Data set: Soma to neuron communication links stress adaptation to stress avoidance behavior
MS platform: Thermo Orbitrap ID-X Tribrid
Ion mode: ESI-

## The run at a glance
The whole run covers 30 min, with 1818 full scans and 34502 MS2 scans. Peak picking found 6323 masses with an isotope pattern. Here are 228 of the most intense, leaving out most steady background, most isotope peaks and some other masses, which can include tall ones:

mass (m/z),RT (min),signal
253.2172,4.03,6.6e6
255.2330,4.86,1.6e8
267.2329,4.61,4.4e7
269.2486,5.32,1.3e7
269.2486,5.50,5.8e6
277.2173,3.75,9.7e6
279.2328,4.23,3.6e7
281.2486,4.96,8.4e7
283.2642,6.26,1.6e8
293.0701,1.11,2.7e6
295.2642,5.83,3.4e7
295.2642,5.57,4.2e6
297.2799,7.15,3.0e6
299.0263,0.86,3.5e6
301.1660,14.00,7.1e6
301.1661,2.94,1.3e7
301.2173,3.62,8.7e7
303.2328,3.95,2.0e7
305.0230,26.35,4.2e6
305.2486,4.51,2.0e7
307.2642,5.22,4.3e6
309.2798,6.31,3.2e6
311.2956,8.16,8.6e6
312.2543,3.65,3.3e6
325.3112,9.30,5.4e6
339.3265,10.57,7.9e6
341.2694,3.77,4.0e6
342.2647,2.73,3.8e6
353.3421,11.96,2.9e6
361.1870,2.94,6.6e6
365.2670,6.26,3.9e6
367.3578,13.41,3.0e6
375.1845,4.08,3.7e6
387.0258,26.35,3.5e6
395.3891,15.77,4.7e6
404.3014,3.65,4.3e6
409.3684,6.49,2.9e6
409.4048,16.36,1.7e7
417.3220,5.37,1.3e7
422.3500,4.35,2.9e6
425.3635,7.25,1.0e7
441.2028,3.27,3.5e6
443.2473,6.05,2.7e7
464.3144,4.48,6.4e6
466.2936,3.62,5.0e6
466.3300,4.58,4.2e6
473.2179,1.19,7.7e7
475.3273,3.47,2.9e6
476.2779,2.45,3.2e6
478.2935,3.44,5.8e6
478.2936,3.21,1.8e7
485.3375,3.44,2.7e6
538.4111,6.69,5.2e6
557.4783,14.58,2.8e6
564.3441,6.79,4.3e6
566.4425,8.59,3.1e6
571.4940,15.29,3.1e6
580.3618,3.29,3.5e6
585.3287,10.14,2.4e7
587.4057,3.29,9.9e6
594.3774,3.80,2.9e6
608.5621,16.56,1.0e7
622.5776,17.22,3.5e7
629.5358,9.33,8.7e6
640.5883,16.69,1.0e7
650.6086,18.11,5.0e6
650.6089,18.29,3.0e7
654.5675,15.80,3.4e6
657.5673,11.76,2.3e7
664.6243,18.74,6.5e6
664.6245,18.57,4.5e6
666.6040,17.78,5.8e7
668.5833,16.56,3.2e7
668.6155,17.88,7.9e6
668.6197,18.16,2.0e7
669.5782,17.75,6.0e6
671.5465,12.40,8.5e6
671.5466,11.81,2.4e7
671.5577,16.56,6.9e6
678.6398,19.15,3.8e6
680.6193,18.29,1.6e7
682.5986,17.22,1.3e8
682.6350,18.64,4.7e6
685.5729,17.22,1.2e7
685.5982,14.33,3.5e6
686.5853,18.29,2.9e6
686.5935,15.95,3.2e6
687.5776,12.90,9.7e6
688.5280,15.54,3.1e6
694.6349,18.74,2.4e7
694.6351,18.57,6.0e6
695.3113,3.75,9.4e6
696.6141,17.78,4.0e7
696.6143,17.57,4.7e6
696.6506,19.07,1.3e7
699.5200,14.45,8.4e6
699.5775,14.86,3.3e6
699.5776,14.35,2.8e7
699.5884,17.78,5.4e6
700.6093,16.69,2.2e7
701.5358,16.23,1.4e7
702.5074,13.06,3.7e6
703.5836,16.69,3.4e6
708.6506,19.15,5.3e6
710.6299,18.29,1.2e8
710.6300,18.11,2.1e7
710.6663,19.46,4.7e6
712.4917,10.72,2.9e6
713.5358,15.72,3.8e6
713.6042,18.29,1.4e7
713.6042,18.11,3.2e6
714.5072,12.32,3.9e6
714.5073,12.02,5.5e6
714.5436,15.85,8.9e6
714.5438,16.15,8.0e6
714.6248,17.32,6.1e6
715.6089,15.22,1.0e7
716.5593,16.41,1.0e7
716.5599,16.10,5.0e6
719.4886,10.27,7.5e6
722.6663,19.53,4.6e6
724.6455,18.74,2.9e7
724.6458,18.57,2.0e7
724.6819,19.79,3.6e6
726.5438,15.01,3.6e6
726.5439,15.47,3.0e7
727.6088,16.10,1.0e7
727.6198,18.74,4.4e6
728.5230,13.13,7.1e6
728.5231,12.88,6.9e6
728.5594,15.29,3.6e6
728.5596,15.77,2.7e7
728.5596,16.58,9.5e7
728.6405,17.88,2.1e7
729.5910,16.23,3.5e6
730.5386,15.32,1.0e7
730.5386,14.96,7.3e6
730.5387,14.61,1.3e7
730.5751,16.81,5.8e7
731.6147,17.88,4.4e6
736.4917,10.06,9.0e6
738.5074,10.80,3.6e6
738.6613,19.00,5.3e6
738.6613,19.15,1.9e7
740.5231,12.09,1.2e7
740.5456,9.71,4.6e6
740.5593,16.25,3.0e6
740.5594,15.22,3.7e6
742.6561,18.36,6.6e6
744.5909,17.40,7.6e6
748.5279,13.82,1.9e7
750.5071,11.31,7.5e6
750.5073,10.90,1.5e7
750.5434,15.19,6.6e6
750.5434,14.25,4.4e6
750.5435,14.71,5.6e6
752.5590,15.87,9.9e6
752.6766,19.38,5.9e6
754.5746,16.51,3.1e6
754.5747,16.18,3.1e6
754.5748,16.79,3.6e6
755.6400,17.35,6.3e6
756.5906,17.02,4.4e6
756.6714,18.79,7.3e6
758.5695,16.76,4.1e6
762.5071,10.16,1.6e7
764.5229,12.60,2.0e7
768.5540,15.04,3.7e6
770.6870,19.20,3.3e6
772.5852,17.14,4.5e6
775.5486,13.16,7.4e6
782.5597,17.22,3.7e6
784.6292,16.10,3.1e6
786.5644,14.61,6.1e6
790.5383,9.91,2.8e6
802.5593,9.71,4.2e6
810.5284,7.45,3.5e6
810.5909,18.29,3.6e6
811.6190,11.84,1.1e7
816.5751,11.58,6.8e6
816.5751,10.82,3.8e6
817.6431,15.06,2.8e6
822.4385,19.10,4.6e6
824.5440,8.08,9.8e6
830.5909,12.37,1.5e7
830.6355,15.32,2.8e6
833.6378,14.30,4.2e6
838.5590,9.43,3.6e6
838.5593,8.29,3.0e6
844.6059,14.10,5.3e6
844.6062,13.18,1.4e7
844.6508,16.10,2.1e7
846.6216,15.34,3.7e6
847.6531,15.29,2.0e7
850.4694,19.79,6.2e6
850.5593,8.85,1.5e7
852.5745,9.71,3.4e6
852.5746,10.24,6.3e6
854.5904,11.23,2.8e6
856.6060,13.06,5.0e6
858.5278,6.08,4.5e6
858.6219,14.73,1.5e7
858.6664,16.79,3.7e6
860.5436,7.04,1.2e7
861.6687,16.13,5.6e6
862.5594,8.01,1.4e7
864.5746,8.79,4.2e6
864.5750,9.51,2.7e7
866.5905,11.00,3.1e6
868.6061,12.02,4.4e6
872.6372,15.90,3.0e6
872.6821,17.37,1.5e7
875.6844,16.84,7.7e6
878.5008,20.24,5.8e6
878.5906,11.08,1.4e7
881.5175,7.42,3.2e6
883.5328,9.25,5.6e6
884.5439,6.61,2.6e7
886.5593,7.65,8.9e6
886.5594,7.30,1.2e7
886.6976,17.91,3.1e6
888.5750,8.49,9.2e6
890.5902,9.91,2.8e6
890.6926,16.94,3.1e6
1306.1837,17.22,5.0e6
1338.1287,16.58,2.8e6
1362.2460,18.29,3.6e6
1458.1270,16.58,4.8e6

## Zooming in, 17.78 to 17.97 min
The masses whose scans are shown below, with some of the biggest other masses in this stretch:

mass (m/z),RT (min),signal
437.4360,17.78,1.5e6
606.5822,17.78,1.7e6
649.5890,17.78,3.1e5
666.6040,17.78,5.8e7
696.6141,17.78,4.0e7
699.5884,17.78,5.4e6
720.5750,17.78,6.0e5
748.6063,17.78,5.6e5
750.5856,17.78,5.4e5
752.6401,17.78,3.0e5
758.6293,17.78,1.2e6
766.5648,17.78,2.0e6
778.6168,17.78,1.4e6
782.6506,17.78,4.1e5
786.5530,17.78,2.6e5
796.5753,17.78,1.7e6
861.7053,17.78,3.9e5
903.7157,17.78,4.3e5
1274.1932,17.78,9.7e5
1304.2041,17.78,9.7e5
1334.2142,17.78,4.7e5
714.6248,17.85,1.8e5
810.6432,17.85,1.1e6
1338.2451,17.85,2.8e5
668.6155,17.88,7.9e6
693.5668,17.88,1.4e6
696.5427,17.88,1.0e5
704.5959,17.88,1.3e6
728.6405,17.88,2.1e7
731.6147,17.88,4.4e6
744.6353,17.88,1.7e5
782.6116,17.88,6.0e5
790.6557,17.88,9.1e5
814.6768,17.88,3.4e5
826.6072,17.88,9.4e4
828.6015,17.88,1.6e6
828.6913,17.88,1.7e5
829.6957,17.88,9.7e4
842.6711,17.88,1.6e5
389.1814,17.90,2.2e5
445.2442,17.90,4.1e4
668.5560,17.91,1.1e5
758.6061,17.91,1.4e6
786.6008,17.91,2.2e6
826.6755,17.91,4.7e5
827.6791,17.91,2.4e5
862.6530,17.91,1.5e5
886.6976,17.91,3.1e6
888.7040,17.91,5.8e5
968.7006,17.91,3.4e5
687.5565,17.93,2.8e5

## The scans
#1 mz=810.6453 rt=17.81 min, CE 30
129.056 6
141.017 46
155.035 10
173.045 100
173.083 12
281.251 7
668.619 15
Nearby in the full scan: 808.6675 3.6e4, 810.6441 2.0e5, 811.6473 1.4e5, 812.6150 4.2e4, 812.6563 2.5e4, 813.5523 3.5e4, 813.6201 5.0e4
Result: No formula scored well. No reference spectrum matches.

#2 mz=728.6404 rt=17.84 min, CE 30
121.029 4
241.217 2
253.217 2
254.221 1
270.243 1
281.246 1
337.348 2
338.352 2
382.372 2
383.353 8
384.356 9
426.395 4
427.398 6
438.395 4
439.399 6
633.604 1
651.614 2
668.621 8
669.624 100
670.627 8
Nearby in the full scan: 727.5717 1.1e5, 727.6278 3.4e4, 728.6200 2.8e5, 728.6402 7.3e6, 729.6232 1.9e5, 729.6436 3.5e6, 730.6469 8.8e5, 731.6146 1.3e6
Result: Ion formula C43H86NO7-; adduct and structure open.

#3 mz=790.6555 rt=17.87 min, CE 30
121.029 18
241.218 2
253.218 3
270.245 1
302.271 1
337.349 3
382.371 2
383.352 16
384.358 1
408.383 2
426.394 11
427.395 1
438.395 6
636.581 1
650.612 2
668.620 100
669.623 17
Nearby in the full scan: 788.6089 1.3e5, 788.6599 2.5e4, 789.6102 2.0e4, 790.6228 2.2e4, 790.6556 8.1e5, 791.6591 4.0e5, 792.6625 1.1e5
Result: Best ion formula, uncertain: C48H88NO7-.
Peak formulas, by exact mass: 121.029 C7H5O2-; 383.352 C24H47O3-; 426.394 C26H52NO3-; 438.395 C27H52NO3-; 668.620 C41H82NO5- (loss of C7H6O2)

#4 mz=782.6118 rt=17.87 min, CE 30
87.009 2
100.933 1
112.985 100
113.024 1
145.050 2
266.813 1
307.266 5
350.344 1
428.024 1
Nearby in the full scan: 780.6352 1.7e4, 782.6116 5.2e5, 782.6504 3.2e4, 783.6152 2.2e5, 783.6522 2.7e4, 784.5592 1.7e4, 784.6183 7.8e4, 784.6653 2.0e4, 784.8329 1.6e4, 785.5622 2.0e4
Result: Elutes with scan 2, and the two masses fit one molecule, C41H83NO5, as [M+CH3COO]- there and [M+CF3COO]- here. Tentatively the lipid Cer 41:0;O4 (C41H83NO5, [M+CF3COO]-). Another ion of the same compound would help confirm this.
Peak formulas, by exact mass: 112.985 C2F3O2-; 307.266 C17H36FO3-

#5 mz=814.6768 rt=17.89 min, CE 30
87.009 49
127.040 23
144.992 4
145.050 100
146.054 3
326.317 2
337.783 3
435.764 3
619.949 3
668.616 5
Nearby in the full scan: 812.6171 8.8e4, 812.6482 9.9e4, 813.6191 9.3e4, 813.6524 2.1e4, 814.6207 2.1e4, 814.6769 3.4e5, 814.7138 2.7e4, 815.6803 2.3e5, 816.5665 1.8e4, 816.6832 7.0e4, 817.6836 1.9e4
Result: No formula scored well. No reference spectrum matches.

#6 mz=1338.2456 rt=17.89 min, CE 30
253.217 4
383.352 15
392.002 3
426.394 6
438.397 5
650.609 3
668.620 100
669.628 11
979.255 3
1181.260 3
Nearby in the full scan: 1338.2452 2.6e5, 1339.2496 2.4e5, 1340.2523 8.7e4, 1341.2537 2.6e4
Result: Comes out with scan 4, and the two masses fit one molecule, C41H83NO5, as [M+CF3COO]- there and [2M-H]- here. That would make the ion C82H165N2O10-.

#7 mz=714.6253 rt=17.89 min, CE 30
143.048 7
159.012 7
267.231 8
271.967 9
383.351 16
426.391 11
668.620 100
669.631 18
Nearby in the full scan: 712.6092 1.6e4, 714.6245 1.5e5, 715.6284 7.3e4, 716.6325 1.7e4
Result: Comes out with scan 4, and together they fit one molecule, C41H83NO5, as [M+CF3COO]- there and [M+HCOO]- here. The ion is then C42H84NO7-.
Peak formulas, by exact mass: 668.620 C41H82NO5- (loss of CH2O2)

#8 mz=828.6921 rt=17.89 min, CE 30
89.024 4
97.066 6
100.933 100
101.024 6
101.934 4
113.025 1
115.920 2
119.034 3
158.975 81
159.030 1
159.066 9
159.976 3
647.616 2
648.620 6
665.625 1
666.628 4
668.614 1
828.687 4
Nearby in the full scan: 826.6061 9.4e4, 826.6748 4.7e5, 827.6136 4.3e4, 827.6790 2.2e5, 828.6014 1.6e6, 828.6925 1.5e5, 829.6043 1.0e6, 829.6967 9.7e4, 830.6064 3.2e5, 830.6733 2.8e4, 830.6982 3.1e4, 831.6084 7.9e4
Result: Best ion formula, uncertain: C48H94NO9-. Much of the strong signal is not assigned to this ion. The spectrum may be mixed.

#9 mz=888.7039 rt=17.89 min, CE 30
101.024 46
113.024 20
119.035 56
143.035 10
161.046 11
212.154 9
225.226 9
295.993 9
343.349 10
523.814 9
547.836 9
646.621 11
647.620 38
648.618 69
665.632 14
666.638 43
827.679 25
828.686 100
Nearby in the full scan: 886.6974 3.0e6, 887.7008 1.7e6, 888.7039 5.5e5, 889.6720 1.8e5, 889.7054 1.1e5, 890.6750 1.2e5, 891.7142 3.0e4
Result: Best ion formula, uncertain: C50H96NO11-. What was isolated is the M+2 isotope of that ion.

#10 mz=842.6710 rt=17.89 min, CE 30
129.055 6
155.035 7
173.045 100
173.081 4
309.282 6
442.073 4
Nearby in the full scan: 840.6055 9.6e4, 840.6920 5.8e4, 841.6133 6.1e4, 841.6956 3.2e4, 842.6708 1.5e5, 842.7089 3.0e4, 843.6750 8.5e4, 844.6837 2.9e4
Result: No formula scored well. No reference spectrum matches.

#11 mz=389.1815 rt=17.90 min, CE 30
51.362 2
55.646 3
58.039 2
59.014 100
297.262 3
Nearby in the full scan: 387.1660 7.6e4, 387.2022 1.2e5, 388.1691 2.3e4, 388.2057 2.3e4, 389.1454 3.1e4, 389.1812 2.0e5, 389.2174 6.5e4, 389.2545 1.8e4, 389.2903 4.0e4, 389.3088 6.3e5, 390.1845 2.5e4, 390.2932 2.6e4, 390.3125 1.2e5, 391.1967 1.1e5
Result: Best ion formula, uncertain: C18H29O9-. The spectrum may be mixed.
Peak formulas, by exact mass: 59.014 C2H3O2-

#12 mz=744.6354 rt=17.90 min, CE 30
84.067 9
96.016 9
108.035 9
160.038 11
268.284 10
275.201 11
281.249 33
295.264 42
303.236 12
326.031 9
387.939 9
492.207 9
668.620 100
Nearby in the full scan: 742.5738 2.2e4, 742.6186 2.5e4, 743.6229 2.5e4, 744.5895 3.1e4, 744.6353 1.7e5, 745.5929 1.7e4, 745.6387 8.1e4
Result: Formula candidates: C43H86NO8-, score 0.94. The first would be C41H83NO6 as [M+CH3COO]-. If C43H86NO8-: assigned product ions: 668.620 C41H82NO5-, 295.264 C19H35O2-, 281.249 C18H33O2-, 275.201 C18H27O2-. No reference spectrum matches.

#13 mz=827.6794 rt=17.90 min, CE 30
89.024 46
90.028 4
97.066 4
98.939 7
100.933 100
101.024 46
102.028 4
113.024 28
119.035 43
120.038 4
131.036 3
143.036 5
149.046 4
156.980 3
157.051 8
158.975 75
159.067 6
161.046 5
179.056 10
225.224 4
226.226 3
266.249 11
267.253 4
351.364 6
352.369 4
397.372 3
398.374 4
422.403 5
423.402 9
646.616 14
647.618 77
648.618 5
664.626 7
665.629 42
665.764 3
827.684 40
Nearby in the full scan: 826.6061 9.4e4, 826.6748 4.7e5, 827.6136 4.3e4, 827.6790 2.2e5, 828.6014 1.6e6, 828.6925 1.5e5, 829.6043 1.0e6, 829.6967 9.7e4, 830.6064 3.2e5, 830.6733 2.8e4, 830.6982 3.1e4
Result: Best ion formula, uncertain: C48H92NO9-. What was isolated is the M+1 isotope of that ion.

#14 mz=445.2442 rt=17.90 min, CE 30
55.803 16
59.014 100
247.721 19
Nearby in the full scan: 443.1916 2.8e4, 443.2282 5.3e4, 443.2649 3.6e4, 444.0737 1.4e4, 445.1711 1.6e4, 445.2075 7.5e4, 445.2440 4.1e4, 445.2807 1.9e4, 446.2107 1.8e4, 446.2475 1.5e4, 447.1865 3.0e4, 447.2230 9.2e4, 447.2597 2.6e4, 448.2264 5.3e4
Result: Best ion formula, uncertain: C22H37O9-. A better scan would help confirm this. The spectrum may be mixed.
Peak formulas, by exact mass: 59.014 C2H3O2-

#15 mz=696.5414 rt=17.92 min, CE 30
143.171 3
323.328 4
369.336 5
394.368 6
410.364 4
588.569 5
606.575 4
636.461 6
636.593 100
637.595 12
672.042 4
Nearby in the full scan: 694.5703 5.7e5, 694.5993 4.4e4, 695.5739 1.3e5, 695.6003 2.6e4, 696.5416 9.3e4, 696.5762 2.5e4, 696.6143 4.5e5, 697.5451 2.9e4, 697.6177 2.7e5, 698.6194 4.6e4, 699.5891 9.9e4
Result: Reads as inorganic or metal-containing ion. The spectrum may be mixed.

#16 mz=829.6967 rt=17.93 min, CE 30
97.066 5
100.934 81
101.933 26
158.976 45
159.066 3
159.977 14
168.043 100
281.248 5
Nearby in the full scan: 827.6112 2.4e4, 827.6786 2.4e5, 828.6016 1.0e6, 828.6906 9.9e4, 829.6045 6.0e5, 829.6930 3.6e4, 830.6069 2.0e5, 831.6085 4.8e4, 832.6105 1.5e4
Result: Best ion formula, uncertain: C48H94NO9-. What was isolated is the M+1 isotope of that ion. The spectrum may be mixed.

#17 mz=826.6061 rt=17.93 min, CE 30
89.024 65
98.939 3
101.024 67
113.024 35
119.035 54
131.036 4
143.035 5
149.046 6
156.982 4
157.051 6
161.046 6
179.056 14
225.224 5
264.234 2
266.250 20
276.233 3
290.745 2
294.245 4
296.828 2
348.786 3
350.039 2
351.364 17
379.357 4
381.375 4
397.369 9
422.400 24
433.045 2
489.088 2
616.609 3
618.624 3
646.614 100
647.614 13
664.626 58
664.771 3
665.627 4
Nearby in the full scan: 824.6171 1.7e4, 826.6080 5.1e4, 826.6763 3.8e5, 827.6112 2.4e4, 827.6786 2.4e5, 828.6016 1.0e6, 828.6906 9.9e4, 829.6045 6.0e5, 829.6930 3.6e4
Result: No formula scored well. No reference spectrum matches. The spectrum may be mixed.

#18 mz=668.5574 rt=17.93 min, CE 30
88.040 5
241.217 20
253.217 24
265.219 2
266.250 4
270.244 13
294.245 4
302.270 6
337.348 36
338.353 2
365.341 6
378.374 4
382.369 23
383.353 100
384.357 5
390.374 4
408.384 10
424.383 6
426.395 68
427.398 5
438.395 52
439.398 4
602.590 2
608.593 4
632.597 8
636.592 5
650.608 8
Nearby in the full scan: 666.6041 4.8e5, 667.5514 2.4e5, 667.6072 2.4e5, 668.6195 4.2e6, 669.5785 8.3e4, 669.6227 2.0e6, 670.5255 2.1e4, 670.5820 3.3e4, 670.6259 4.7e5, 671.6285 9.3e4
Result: Formula candidates: C38H74N3O6-, score 0.20. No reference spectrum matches. The spectrum may be mixed.

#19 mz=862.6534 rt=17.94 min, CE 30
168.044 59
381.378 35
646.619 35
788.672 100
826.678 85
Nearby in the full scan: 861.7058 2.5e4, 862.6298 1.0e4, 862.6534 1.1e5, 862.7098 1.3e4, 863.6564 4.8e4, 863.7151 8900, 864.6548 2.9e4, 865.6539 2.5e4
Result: Ion formula C47H93NO10P-; adduct and structure open. A better scan would help confirm this.

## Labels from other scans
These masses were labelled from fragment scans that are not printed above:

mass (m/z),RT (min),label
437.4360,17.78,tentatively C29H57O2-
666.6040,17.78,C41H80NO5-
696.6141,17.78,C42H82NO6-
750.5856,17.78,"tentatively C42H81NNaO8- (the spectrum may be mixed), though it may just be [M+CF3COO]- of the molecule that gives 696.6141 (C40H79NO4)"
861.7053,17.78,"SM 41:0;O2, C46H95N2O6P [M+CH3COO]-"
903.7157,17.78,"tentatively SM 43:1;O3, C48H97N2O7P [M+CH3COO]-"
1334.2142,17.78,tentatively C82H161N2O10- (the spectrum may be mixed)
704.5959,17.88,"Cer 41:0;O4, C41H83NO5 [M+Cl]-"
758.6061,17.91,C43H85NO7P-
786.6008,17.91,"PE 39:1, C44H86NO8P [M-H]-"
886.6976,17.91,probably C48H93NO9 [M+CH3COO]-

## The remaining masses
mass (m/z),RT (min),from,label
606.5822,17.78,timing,probably [M-H]- of the molecule that gives 666.6040 (C39H77NO3)
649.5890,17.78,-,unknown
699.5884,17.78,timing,probably [M+NO3]- of the molecule that gives 696.6141 (C40H79NO4)
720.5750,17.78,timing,probably [M+CF3COO]- of the molecule that gives 666.6040 (C39H77NO3)
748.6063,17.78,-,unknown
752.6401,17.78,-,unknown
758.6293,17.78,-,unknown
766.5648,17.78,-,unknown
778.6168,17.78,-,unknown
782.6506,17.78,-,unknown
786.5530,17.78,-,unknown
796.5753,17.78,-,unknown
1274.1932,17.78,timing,probably [2M-H]- of the molecule that gives 696.6141 (C40H79NO4)
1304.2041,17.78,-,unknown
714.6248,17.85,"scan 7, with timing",probably [M+HCOO]- of the molecule that gives 704.5959 (Cer 41:0;O4)
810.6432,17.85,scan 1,unknown
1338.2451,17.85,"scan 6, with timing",probably [2M-H]- of the molecule that gives 704.5959 (Cer 41:0;O4)
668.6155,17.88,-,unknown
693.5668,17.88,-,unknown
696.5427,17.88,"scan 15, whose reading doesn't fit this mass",unknown
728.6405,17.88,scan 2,probably C43H86NO7-
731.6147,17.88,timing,probably [M+NO3]- of the molecule that gives 704.5959 (Cer 41:0;O4)
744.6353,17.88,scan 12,unknown
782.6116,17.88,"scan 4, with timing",probably [M+CF3COO]- of the molecule that gives 704.5959 (Cer 41:0;O4)
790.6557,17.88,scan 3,tentatively C48H88NO7-
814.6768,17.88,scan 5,unknown
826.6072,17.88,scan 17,unknown
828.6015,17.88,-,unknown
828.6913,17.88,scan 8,tentatively C48H94NO9- (the spectrum may be mixed)
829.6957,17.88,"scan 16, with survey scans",probably an isotope peak of 828.6913
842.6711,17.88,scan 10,unknown
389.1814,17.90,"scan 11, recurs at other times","tentatively C18H29O9- (the spectrum may be mixed) (perhaps background, or a peak's tail)"
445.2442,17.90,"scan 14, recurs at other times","tentatively C22H37O9- (the spectrum may be mixed) (perhaps background, or a peak's tail)"
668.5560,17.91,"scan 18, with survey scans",probably an isotope peak of 667.5515
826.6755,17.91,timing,probably [M-H]- of the molecule that gives 886.6976 (C48H93NO9)
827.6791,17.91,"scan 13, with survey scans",probably an isotope peak of 826.6755
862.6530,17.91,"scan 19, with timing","probably C47H93NO10P-, though it may just be [M+Cl]- of the molecule that gives 886.6976 (C48H93NO9)"
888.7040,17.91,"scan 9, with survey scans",probably an isotope peak of 886.6976
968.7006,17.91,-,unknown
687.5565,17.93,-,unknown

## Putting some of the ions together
- At 17.78 min, 3 masses probably come from one molecule, C39H77NO3: 666.6040 [M+CH3COO]-, 606.5822 [M-H]- and 720.5750 [M+CF3COO]-.
- At 17.78 min, 3 masses probably come from one molecule, C40H79NO4: 696.6141 [M+CH3COO]-, 699.5884 [M+NO3]- and 1274.1932 [2M-H]-.
- At 17.88 min, 5 masses probably come from one molecule, Cer 41:0;O4 (C41H83NO5): 704.5959 [M+Cl]-, 714.6248 [M+HCOO]-, 731.6147 [M+NO3]-, 782.6116 [M+CF3COO]- and 1338.2451 [2M-H]-.
- At 17.91 min, 2 masses probably come from one molecule, C48H93NO9: 886.6976 [M+CH3COO]- and 826.6755 [M-H]-.